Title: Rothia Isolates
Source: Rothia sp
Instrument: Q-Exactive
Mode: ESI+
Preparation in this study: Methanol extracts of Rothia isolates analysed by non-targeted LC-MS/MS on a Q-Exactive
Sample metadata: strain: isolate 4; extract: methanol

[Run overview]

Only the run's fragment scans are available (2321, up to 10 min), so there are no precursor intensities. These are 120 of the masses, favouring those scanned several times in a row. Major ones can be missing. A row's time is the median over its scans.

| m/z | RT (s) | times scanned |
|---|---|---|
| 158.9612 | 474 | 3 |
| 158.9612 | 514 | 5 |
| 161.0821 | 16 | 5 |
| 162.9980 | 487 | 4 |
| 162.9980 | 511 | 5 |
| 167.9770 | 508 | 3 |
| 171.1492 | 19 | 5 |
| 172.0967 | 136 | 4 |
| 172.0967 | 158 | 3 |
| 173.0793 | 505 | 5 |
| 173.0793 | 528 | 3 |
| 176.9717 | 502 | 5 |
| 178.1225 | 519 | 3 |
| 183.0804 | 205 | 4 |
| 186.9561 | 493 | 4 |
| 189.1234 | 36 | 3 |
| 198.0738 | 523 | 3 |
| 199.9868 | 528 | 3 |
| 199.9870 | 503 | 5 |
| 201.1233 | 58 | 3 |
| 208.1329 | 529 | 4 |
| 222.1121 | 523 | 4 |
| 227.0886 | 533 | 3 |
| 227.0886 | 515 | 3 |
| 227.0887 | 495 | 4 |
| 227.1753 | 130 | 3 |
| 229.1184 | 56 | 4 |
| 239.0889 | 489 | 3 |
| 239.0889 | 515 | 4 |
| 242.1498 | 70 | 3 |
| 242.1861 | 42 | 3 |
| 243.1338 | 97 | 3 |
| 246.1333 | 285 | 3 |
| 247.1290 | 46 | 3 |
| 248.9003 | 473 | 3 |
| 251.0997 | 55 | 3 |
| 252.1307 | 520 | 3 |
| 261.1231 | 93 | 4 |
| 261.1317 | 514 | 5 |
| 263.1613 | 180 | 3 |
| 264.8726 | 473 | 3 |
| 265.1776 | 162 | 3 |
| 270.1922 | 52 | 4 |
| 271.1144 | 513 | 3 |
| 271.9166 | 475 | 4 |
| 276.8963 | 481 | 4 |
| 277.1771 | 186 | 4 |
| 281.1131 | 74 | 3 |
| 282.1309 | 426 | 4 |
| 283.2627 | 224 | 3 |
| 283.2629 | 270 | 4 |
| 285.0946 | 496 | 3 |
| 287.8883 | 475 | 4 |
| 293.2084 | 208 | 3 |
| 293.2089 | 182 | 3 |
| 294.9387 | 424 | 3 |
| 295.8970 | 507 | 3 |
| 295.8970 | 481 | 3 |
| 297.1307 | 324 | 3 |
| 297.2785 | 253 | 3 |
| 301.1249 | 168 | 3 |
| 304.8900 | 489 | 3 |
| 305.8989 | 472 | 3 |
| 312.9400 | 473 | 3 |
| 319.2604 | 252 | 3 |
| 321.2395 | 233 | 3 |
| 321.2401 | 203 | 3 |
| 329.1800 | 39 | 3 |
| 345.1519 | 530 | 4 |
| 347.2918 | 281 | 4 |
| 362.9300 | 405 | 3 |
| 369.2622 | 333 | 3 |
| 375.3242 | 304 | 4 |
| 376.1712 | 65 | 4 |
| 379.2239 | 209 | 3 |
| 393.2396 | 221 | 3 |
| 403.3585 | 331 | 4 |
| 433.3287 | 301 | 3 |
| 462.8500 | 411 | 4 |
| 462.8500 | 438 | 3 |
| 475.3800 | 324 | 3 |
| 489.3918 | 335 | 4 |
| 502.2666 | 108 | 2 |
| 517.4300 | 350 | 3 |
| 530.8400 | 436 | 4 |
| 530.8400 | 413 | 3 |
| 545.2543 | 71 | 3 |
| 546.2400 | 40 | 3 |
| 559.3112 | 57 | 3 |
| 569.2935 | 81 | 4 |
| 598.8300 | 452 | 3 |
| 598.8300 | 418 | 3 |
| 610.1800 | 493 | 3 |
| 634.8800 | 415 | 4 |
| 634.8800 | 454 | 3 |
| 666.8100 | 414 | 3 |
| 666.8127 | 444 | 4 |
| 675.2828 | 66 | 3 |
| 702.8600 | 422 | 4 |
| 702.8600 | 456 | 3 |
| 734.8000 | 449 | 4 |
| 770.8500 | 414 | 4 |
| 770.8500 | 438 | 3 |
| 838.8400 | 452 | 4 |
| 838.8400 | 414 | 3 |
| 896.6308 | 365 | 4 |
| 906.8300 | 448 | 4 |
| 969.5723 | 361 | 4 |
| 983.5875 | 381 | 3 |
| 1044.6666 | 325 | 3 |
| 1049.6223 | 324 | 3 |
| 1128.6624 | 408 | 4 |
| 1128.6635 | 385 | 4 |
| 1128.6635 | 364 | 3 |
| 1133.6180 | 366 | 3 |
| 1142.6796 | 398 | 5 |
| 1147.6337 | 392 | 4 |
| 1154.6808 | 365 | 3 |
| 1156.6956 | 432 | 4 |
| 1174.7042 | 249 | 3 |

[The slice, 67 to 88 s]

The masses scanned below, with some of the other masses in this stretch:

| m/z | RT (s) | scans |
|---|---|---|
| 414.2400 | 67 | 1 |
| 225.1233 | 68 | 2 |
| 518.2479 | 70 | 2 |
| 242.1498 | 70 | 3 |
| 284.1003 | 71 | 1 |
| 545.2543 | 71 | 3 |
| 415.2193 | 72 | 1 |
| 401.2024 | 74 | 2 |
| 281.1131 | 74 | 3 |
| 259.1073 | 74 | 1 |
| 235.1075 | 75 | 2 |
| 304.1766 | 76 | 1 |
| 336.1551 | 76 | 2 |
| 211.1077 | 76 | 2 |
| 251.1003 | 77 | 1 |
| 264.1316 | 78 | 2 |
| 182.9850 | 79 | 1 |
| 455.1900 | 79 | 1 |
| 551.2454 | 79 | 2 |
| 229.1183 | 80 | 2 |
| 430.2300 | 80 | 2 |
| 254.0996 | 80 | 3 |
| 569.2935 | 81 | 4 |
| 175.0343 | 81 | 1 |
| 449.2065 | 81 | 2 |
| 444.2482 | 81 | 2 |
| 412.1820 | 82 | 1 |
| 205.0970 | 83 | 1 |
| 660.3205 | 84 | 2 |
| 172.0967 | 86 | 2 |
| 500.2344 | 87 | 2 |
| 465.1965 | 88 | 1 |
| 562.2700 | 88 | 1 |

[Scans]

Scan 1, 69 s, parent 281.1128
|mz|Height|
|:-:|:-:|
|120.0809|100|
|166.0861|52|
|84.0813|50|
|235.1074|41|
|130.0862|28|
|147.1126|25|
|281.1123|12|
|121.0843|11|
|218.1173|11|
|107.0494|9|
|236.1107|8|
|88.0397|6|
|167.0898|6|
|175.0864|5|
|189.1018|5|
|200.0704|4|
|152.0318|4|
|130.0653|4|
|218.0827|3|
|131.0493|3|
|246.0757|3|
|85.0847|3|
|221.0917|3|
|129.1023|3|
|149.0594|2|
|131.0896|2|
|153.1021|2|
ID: Fragments: 235.1074 C12H15N2O3+, 166.0861 C9H12NO2+, 120.0809 C8H10N+, 107.0494 C7H7O+. Formula C13H16N2O5, ion [M+H]+. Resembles Asp-Phe (NC(CC(=O)O)C(=O)NC(Cc1ccccc1)C(=O)O) but not peak for peak; possibly an isomer. Belongs to Carboxylic acids and derivatives.

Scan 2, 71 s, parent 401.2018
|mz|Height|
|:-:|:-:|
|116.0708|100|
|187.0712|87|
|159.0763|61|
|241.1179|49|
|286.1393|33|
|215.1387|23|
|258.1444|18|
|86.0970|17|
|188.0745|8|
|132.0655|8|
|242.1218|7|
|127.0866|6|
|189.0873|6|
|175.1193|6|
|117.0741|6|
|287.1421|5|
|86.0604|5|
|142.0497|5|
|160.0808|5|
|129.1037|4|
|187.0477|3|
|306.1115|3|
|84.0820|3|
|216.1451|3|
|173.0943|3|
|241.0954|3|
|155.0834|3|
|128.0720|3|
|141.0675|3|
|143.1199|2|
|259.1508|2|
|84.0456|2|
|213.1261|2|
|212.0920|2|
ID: Assigned ions: 187.0712 C7H11N2O4+, 116.0708 C5H10NO2+. C17H29N4O7+; most likely C17H28N4O7 as [M+H]+. No structure assigned. Likely class: Carboxylic acids and derivatives.

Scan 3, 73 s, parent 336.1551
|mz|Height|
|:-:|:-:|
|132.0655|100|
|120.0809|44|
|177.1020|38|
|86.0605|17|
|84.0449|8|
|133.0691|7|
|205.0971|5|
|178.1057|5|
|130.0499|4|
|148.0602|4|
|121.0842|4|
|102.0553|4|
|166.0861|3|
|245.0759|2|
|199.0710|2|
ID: Assigned ions: 177.1020 C10H13N2O+, 132.0655 C5H10NO3+, 120.0809 C8H10N+, 86.0605 C4H8NO+. C16H22N3O5+; most likely C16H21N3O5 as [M+H]+. No structure assigned. Likely class: Carboxylic acids and derivatives.
Structure candidates for C16H21N3O5 [M+H]+, most likely first:
- NCC(=O)NC(Cc1ccccc1)C(=O)N1CC(O)CC1C(=O)O (in silico) 13%
- NC(Cc1ccccc1)C(=O)NCC(=O)N1CC(O)CC1C(=O)O (in silico) 8%
- something else 79%

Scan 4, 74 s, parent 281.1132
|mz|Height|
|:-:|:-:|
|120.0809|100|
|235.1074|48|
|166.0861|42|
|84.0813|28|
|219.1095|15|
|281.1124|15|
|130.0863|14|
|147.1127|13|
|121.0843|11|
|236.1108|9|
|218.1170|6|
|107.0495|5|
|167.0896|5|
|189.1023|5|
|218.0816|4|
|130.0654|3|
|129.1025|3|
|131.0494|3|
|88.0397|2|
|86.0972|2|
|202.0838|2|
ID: Fragments: 235.1074 C12H15N2O3+, 166.0861 C9H12NO2+, 120.0809 C8H10N+. Likely Asp-Phe, NC(CC(=O)O)C(=O)NC(Cc1ccccc1)C(=O)O or a close isomer (C13H16N2O5, [M+H]+).

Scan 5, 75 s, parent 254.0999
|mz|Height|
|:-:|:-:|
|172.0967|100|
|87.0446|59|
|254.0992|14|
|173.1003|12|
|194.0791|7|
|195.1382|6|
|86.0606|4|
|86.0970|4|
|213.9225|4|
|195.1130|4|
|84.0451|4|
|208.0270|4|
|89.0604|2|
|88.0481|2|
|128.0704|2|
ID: Tentatively 2-[acetyl(2-acetyloxyethyl)amino]ethyl acetate, CC(=O)OCCN(CCOC(C)=O)C(C)=O (C10H17NO5, [M+Na]+). Likely class: Carboxylic acids and derivatives.
Structure candidates for C10H17NO5 [M+Na]+, most likely first:
- 2-[acetyl(2-acetyloxyethyl)amino]ethyl acetate, CC(=O)OCCN(CCOC(C)=O)C(C)=O 63%
- something else 37%

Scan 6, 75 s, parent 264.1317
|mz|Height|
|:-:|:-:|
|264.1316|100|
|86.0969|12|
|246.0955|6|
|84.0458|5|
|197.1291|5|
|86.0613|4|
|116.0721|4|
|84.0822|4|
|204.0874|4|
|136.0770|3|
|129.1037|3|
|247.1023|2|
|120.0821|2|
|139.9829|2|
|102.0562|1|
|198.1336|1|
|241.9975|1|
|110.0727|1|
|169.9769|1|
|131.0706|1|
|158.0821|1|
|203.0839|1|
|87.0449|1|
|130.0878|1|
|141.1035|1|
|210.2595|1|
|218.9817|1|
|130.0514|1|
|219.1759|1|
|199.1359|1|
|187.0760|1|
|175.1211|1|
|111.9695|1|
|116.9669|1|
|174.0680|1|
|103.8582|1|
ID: Ion formula C11H19N3NaO3+; adduct and structure open. Another ion of the same compound would help confirm this.

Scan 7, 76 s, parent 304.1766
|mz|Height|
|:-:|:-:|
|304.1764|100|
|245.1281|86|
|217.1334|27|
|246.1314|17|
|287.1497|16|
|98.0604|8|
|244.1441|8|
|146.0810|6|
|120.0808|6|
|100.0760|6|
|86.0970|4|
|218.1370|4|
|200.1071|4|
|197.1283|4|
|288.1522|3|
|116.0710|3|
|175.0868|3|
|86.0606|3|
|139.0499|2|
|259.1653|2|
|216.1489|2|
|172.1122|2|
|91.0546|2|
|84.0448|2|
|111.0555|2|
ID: Fragment formulas: 287.1497 C15H19N4O2+, 245.1281 C14H17N2O2+, 217.1334 C13H17N2O+. Likely N=C(N)NCCCC1NC(=O)C(Cc2ccccc2)NC1=O or a close isomer (C15H21N5O2, [M+H]+). Likely class: Carboxylic acids and derivatives.

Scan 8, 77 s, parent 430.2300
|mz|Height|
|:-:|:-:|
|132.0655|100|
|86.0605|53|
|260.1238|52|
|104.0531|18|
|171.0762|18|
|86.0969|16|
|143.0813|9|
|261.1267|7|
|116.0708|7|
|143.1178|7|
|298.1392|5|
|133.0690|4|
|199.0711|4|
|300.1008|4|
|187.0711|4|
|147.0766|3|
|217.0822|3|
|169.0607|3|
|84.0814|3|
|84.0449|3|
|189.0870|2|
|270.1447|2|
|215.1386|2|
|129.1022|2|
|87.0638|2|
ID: C18H32N5O7+; most likely C18H31N5O7 as [M+H]+. No structure assigned. Likely class: Carboxylic acids and derivatives. This scan alone may not settle the call.
Structure candidates for C18H31N5O7 [M+H]+, most likely first:
- CC(C)CC(NC(=O)CN)C(=O)N1CC(O)CC1C(=O)NCC(=O)NC(C)C(=O)O (in silico) 8%
- CCC(C)C(NC(=O)CN)C(=O)N1CC(O)CC1C(=O)NCC(=O)NC(C)C(=O)O (in silico) 3%
- something else 89%

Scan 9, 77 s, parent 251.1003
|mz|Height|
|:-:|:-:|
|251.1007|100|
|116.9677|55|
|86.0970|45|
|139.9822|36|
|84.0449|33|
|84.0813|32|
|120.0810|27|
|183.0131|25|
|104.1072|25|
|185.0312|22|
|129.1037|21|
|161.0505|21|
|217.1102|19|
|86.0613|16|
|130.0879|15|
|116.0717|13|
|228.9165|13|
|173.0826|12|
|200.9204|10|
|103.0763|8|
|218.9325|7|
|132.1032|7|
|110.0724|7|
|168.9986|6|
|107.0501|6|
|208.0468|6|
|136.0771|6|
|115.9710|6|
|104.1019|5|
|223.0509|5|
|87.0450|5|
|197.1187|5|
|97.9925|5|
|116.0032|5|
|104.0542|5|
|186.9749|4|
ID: Ion formula C10H16N2NaO4+; adduct and structure open. Another ion of the same compound would help confirm this.

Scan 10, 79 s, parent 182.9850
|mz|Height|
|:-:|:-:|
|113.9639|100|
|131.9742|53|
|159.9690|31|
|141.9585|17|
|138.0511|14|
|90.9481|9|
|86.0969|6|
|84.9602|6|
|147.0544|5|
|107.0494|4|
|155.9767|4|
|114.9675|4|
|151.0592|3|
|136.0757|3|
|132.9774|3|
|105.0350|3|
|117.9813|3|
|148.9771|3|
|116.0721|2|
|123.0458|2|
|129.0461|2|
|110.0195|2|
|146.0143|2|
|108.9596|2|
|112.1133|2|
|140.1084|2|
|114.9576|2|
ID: Reads as inorganic or metal-containing ion.

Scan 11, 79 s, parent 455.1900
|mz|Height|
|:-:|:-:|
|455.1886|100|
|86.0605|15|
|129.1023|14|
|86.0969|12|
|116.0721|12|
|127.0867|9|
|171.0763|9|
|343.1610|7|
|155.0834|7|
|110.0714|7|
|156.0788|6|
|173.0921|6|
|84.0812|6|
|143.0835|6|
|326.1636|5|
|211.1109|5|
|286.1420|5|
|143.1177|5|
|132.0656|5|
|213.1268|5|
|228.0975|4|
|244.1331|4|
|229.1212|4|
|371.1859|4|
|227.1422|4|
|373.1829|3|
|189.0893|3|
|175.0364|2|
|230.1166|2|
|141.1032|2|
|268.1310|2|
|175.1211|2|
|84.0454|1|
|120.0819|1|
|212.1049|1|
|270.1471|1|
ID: Small ions: 171.0763 C7H11N2O3+, 129.1023 C6H13N2O+, 127.0867 C6H11N2O+, 86.0969 C5H12N+, 86.0605 C4H8NO+. Often a marker: 86.0969 (leucine or isoleucine immonium); isomers are possible.

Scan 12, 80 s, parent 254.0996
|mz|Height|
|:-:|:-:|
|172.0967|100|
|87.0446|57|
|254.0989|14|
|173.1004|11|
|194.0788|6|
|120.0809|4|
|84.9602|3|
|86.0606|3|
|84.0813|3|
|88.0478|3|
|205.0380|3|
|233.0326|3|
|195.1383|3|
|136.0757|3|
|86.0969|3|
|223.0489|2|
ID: Assigned product ions: 194.0788 C8H13NNaO3+, 172.0967 C8H14NO3+, 120.0809 C8H10N+, 87.0446 C4H7O2+. Tentatively 2-[acetyl(2-acetyloxyethyl)amino]ethyl acetate, CC(=O)OCCN(CCOC(C)=O)C(C)=O (C10H17NO5, [M+Na]+).
Structure candidates for C10H17NO5 [M+Na]+, most likely first:
- 2-[acetyl(2-acetyloxyethyl)amino]ethyl acetate, CC(=O)OCCN(CCOC(C)=O)C(C)=O 62%
- something else 38%

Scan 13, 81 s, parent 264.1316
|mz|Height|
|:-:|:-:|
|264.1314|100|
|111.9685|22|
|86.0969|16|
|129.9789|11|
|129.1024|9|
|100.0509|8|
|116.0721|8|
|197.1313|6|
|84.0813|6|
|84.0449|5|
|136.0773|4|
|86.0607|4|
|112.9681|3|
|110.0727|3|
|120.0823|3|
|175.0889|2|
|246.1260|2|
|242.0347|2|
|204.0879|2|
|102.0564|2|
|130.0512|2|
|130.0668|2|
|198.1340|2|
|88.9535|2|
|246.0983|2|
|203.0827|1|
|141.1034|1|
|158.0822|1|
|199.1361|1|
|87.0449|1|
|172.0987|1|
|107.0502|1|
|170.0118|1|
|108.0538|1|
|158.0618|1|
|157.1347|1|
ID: Ion formula C11H19N3NaO3+; adduct and structure open. Another ion of the same compound would help confirm this.

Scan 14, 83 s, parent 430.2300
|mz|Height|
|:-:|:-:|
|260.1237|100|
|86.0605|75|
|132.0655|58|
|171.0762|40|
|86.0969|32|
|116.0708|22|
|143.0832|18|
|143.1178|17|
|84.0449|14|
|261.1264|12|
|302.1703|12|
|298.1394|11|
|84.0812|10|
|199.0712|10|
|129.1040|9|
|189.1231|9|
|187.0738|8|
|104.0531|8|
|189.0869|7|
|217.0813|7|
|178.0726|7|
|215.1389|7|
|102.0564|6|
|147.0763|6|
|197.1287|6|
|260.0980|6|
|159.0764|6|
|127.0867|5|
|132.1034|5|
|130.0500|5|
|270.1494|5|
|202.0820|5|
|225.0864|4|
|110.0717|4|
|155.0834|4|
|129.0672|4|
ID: C18H32N5O7+; most likely C18H31N5O7 as [M+H]+. No structure assigned. Likely class: Carboxylic acids and derivatives. This scan alone may not settle the call.

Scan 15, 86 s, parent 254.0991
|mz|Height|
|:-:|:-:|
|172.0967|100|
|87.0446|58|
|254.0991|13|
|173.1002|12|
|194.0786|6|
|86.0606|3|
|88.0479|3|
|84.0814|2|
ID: Assigned ions: 172.0967 C8H14NO3+, 87.0446 C4H7O2+. Tentatively 2-[acetyl(2-acetyloxyethyl)amino]ethyl acetate, CC(=O)OCCN(CCOC(C)=O)C(C)=O (C10H17NO5, [M+Na]+). Likely class: Carboxylic acids and derivatives.
Structure candidates for C10H17NO5 [M+Na]+, most likely first:
- 2-[acetyl(2-acetyloxyethyl)amino]ethyl acetate, CC(=O)OCCN(CCOC(C)=O)C(C)=O 64%
- something else 36%

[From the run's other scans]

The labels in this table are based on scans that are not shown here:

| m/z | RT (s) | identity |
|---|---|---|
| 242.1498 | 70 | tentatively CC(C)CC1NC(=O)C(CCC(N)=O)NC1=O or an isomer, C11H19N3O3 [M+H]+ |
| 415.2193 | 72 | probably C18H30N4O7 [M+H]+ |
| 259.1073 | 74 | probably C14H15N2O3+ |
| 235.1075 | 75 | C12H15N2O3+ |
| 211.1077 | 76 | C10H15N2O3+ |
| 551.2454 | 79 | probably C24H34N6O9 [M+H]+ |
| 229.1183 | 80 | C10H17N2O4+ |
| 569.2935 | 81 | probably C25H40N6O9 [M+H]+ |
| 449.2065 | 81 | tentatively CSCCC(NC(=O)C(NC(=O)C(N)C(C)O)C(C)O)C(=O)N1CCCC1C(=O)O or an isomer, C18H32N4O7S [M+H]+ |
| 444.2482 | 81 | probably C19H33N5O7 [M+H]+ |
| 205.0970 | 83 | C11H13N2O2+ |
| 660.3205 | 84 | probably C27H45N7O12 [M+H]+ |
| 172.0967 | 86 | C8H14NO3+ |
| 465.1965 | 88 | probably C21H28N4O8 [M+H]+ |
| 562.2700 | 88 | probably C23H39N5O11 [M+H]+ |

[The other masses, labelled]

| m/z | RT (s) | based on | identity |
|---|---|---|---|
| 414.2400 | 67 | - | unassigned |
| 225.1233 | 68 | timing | probably [M+H-NH3]+ of the molecule that gives 242.1498 (tentatively CC(C)CC1NC(=O)C(CCC(N)=O)NC1=O or an isomer) |
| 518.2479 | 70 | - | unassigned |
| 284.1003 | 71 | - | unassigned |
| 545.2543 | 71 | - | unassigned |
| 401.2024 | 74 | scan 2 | probably C17H28N4O7 [M+H]+ |
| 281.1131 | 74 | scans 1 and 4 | likely Asp-Phe or an isomer, C13H16N2O5 [M+H]+ |
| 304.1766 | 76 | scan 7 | likely N=C(N)NCCCC1NC(=O)C(Cc2ccccc2)NC1=O or an isomer, C15H21N5O2 [M+H]+ |
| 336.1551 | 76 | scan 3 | probably C16H21N3O5 [M+H]+ |
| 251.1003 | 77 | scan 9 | probably C10H16N2NaO4+ |
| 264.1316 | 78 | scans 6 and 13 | probably C11H19N3NaO3+ |
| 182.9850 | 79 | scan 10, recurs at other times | probably an inorganic or metal-containing ion (perhaps background, or a peak's tail) |
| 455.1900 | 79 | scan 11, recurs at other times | unassigned (perhaps background, or a peak's tail) |
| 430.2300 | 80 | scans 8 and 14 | probably C18H31N5O7 [M+H]+ |
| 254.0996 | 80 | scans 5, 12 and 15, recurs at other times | tentatively 2-[acetyl(2-acetyloxyethyl)amino]ethyl acetate, C10H17NO5 [M+Na]+, usually a lab contaminant (perhaps background, or a peak's tail) |
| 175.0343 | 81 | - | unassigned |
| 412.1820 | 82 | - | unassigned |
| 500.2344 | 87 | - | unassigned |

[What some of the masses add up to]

- At 70 s, 2 masses probably come from one molecule, tentatively CC(C)CC1NC(=O)C(CCC(N)=O)NC1=O or an isomer (C11H19N3O3): 242.1498 [M+H]+ and 225.1233 [M+H-NH3]+.